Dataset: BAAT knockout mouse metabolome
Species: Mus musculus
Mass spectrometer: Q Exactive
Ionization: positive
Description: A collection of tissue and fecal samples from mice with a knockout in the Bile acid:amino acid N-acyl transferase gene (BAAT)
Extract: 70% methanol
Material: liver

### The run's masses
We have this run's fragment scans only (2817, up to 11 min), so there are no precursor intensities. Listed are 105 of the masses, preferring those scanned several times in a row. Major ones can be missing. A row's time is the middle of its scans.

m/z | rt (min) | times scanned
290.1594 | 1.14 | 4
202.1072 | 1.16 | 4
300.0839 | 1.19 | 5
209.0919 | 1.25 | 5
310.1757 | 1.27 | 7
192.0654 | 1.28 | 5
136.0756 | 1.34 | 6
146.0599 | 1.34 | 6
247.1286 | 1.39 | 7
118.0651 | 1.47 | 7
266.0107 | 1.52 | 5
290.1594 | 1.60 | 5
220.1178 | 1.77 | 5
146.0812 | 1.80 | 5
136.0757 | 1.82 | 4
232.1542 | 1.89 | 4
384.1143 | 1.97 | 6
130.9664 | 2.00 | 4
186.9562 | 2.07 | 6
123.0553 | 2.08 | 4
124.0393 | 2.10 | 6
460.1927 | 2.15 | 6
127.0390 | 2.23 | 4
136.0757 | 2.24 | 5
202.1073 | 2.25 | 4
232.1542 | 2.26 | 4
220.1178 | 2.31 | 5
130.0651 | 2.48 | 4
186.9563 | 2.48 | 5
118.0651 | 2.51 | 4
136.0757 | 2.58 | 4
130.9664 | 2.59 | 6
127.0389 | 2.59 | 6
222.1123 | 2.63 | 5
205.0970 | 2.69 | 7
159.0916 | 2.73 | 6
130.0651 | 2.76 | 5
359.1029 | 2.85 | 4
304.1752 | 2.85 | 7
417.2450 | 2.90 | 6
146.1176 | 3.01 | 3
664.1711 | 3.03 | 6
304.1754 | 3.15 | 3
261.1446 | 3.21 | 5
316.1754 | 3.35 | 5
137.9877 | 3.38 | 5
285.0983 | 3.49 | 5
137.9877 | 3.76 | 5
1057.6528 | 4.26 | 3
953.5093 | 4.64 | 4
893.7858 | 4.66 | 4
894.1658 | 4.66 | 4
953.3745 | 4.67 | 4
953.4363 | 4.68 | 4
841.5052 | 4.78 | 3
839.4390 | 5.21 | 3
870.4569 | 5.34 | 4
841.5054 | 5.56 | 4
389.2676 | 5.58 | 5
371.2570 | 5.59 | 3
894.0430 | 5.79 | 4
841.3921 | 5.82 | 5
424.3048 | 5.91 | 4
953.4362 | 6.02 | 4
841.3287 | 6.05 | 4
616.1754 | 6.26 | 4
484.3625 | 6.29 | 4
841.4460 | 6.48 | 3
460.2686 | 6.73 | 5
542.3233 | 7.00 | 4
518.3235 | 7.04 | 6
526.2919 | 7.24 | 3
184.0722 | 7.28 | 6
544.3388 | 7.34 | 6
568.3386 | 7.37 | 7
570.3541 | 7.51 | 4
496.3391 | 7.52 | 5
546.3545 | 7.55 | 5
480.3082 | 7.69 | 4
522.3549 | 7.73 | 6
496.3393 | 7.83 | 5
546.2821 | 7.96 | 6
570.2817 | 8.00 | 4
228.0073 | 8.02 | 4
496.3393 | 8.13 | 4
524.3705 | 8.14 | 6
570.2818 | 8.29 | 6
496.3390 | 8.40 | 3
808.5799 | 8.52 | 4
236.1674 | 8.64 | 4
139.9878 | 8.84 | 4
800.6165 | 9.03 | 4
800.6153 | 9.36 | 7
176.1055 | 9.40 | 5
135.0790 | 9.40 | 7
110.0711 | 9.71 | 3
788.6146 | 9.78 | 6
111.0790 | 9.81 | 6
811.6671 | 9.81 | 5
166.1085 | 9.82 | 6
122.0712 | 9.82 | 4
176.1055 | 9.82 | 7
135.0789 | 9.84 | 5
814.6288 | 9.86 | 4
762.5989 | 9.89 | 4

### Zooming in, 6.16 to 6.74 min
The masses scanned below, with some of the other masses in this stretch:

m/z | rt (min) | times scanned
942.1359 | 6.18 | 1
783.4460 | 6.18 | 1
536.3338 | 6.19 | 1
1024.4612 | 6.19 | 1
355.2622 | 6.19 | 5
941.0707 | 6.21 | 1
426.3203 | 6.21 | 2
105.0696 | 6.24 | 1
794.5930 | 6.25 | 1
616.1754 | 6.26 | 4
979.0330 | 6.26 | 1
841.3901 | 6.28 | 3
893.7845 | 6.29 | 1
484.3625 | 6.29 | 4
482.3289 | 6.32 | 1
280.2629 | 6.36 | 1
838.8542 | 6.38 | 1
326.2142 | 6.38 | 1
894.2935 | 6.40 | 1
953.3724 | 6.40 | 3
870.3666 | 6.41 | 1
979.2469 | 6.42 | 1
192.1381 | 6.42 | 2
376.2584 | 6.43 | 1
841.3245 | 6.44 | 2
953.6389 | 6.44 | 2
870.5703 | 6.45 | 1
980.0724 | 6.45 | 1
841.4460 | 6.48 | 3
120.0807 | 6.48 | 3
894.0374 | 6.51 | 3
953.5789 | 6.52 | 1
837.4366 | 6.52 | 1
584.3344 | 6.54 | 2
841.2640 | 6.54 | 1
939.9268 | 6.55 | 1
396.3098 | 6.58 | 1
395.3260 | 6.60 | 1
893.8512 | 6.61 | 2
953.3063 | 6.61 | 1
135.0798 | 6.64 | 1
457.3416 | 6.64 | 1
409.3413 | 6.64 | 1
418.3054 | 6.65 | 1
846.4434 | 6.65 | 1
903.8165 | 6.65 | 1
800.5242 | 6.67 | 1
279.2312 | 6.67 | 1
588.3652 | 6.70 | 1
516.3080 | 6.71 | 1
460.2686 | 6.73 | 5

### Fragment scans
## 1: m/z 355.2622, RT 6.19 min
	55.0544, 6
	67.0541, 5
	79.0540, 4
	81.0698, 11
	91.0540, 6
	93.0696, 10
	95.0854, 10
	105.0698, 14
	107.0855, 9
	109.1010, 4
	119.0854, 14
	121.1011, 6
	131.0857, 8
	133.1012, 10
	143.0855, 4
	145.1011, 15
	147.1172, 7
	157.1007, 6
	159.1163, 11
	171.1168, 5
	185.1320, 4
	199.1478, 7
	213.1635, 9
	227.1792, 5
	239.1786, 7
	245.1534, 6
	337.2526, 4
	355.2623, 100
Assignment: Ion formula C24H35O2+; adduct and structure open. Class: Steroids and steroid derivatives. May be an in-source fragment.

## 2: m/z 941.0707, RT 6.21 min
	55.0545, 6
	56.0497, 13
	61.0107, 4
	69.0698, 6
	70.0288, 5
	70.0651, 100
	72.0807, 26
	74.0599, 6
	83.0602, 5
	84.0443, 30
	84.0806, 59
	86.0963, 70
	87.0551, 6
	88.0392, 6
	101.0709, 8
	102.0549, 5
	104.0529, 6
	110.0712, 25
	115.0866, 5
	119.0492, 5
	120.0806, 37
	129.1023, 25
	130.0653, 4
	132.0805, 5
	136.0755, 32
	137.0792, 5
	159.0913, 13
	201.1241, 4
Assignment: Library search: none. No formula scored well. Small ions: 86.0963 C5H12N+, 84.0806 C5H10N+, 84.0443 C4H6NO+, 72.0807 C4H10N+, 70.0651 C4H8N+.

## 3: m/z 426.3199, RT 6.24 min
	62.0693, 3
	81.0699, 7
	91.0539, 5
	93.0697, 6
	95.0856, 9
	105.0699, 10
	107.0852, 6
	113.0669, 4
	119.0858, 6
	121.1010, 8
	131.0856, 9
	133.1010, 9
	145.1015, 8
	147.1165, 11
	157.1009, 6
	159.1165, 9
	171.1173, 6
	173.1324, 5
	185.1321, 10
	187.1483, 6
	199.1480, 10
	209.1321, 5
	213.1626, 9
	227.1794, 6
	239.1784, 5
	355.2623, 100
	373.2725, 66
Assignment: Putatively cholic acid (C24H40O5, [M+NH4]+): CC(CCC(=O)O)C1CCC2C3C(O)CC4CC(O)CCC4(C)C3CC(O)C12C

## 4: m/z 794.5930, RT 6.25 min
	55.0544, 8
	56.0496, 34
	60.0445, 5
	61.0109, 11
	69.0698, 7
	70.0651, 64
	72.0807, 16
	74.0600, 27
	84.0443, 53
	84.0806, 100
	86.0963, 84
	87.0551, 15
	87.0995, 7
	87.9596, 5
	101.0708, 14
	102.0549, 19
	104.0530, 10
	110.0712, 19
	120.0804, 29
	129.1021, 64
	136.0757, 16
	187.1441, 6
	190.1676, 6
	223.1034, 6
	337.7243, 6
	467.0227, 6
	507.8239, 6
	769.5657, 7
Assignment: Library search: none. No formula scored well. Small ions: 86.0963 C5H12N+, 84.0806 C5H10N+, 84.0443 C4H6NO+, 70.0651 C4H8N+, 56.0496 C3H6N+.

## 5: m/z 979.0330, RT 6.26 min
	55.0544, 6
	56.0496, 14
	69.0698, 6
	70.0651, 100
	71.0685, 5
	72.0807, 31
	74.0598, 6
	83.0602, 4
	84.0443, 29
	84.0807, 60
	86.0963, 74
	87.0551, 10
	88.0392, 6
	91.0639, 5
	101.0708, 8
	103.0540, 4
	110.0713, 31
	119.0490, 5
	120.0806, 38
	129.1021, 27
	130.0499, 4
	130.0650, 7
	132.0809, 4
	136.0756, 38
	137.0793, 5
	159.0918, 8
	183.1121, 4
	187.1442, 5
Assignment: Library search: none. No formula scored well. Small ions: 110.0713 C5H8N3+, 86.0963 C5H12N+, 84.0807 C5H10N+, 72.0807 C4H10N+, 70.0651 C4H8N+.

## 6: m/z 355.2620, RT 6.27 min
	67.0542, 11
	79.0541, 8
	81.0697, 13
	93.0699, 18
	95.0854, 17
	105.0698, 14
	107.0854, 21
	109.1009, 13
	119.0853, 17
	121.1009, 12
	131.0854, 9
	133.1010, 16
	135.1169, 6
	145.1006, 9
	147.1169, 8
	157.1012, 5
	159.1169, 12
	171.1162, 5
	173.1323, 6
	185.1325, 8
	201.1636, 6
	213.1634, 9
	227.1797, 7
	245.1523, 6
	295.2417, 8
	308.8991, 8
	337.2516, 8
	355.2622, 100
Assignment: Ion formula C24H35O2+; adduct and structure open. May be an in-source fragment.

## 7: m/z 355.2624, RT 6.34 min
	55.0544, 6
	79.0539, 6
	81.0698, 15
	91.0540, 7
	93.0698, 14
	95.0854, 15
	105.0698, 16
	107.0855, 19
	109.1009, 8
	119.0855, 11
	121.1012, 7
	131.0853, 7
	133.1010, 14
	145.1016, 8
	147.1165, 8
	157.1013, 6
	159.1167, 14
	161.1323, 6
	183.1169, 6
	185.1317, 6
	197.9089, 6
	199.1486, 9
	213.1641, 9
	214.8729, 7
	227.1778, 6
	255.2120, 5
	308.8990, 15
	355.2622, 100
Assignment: Ion formula C24H35O2+; adduct and structure open.
Ranked candidates for C24H38O4 [M+H-2H2O]+:
- 0.33 Apocholic acid, CC(CCC(=O)O)C1CCC2=C3CCC4CC(O)CCC4(C)C3CC(O)C21C
- 0.11 CC(CCC(=O)O)C1CCC2C3C(O)CC4CCC=CC4(C)C3CC(O)C12C
- 0.56 something else

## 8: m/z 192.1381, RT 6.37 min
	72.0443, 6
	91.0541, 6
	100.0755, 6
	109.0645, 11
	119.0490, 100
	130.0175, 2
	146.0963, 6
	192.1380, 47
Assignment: Putatively DEET (C12H17NO, [M+H]+): CCN(CC)C(=O)c1cccc(C)c1

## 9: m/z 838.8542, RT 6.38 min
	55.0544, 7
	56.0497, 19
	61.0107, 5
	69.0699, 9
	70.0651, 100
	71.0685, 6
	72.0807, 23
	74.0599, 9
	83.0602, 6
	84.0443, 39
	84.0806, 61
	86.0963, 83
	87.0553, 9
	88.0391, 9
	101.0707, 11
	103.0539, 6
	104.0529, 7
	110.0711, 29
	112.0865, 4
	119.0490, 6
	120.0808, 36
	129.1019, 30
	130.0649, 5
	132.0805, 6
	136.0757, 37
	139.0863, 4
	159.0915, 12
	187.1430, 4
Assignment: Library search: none. No formula scored well. Small ions: 110.0711 C5H8N3+, 86.0963 C5H12N+, 84.0806 C5H10N+, 84.0443 C4H6NO+, 70.0651 C4H8N+.

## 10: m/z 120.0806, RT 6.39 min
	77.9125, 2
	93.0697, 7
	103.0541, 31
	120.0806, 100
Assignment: Ion formula C8H10N+; adduct and structure open.

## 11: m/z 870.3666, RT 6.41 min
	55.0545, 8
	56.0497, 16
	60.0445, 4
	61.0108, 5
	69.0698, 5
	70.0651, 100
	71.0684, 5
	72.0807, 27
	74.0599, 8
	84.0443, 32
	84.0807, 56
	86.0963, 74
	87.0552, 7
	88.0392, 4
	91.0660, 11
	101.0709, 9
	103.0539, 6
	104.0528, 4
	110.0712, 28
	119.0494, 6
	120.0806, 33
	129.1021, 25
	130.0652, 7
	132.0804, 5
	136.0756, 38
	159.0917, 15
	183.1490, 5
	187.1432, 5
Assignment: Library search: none. No formula scored well. Small ions: 110.0712 C5H8N3+, 86.0963 C5H12N+, 84.0807 C5H10N+, 84.0443 C4H6NO+, 70.0651 C4H8N+.

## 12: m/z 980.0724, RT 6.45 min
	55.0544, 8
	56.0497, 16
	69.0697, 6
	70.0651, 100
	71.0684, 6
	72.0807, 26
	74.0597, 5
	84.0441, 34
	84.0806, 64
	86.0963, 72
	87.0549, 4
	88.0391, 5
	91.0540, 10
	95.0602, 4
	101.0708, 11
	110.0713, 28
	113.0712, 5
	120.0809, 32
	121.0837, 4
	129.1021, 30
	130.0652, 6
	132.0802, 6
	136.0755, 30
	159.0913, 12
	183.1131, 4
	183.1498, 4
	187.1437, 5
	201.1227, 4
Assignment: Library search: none. No formula scored well. Small ions: 110.0713 C5H8N3+, 86.0963 C5H12N+, 84.0806 C5H10N+, 84.0441 C4H6NO+, 70.0651 C4H8N+.

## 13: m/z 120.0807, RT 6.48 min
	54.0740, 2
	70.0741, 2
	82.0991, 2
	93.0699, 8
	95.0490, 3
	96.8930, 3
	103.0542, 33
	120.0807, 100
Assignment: Ion formula C8H10N+; adduct and structure open.

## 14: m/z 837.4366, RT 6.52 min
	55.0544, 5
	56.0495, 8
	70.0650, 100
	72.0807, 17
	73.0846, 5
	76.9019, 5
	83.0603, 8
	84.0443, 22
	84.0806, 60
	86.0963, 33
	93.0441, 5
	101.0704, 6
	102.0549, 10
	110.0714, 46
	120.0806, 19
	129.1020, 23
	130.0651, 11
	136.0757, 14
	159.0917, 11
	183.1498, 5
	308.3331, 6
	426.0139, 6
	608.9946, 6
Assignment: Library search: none. No formula scored well. Small ions: 110.0714 C5H8N3+, 86.0963 C5H12N+, 84.0806 C5H10N+, 84.0443 C4H6NO+, 70.0650 C4H8N+.

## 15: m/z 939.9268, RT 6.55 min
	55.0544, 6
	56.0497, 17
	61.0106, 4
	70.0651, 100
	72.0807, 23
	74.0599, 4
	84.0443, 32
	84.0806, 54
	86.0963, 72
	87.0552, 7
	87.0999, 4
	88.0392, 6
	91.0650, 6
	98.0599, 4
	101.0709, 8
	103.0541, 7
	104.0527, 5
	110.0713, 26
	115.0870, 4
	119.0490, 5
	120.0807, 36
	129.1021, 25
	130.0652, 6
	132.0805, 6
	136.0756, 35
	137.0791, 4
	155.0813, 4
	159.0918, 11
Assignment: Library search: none. No formula scored well. Small ions: 110.0713 C5H8N3+, 86.0963 C5H12N+, 84.0806 C5H10N+, 84.0443 C4H6NO+, 70.0651 C4H8N+.

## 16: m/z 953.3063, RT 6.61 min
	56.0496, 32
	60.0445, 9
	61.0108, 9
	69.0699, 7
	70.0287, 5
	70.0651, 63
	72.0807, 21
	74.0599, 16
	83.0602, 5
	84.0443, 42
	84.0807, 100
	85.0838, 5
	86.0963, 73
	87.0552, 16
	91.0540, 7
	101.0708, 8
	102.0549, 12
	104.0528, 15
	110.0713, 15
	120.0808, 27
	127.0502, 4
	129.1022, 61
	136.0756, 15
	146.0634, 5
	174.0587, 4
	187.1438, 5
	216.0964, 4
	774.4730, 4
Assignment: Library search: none. No formula scored well. Small ions: 86.0963 C5H12N+, 84.0807 C5H10N+, 84.0443 C4H6NO+, 70.0651 C4H8N+, 56.0496 C3H6N+.

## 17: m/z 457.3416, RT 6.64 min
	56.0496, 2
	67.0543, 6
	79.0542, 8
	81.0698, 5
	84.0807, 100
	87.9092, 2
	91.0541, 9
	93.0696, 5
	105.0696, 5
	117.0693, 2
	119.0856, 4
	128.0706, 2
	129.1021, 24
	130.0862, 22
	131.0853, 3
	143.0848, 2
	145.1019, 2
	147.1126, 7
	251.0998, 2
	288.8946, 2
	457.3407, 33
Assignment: Tentatively the lipid FA 22:6 amide of lysine (C28H44N2O3, [M+H]+).

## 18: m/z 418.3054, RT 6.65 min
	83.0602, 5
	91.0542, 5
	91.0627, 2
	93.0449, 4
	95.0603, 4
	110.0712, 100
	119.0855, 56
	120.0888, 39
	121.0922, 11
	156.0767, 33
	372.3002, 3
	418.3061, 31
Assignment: Tentatively the lipid FA 18:2 amide of histidine (C24H39N3O3, [M+H]+).

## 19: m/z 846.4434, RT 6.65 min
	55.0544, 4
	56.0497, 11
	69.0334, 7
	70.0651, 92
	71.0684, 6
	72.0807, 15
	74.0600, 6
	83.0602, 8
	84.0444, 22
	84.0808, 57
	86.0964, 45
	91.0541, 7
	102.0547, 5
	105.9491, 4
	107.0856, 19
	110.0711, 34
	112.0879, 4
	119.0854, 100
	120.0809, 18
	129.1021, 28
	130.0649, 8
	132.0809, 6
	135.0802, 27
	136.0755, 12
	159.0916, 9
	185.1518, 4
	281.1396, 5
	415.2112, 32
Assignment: Tentative composition C48H64NO12+. This ion alone may not settle the call.

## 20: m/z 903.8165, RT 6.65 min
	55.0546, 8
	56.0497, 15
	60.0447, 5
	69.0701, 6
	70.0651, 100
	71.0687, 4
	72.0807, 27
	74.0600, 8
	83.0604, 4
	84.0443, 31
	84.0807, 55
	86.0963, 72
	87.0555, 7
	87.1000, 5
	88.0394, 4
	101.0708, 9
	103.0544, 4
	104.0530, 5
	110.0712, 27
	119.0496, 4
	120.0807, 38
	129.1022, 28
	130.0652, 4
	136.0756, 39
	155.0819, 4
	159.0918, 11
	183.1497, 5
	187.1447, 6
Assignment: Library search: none. No formula scored well. Small ions: 110.0712 C5H8N3+, 86.0963 C5H12N+, 84.0807 C5H10N+, 84.0443 C4H6NO+, 70.0651 C4H8N+.

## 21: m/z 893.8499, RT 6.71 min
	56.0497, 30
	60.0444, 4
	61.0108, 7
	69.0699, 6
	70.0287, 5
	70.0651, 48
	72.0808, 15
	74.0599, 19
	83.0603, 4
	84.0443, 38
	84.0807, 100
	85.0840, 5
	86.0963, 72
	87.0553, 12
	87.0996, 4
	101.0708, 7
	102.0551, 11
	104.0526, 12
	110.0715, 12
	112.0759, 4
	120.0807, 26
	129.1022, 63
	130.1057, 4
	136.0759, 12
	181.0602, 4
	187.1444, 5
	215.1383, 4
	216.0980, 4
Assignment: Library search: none. No formula scored well. Small ions: 86.0963 C5H12N+, 84.0807 C5H10N+, 84.0443 C4H6NO+, 70.0651 C4H8N+, 56.0497 C3H6N+.

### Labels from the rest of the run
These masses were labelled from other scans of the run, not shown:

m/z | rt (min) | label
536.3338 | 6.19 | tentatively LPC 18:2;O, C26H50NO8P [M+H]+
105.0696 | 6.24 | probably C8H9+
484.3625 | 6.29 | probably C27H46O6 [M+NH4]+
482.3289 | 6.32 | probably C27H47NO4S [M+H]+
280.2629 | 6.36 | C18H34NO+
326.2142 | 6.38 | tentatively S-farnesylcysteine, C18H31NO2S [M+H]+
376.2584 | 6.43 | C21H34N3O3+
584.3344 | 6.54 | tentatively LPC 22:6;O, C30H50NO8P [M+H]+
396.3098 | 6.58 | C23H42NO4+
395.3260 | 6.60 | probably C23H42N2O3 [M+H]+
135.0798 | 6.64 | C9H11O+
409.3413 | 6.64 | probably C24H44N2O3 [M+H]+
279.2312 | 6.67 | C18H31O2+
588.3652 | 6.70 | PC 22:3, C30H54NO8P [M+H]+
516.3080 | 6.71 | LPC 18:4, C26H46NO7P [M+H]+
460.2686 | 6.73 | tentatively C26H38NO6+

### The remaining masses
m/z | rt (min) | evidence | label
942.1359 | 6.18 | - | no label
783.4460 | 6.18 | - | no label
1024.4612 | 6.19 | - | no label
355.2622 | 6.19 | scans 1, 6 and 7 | C24H35O2+
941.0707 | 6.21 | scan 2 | no label
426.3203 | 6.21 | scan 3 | putatively cholic acid, C24H40O5 [M+NH4]+
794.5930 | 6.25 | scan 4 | no label
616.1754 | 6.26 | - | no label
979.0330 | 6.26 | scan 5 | no label
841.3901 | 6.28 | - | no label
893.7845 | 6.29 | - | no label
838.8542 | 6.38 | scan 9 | no label
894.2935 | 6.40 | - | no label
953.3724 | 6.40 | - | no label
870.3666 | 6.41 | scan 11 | no label
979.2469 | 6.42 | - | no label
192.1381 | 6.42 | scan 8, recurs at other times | putatively DEET, C12H17NO [M+H]+ (perhaps background, or a peak's tail)
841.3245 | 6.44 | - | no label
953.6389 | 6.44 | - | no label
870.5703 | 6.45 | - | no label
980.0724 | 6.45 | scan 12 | no label
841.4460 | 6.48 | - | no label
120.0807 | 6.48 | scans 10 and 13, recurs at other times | C8H10N+ (perhaps background, or a peak's tail)
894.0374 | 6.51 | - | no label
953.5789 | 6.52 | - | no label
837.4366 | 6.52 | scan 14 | no label
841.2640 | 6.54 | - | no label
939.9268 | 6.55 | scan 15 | no label
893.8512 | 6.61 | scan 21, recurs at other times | no label (perhaps background, or a peak's tail)
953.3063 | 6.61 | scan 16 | no label
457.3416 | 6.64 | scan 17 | tentatively FA 22:6 amide of lysine, C28H44N2O3 [M+H]+
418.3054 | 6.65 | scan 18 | tentatively FA 18:2 amide of histidine, C24H39N3O3 [M+H]+
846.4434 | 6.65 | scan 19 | tentatively C48H64NO12+
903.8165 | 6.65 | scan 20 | no label
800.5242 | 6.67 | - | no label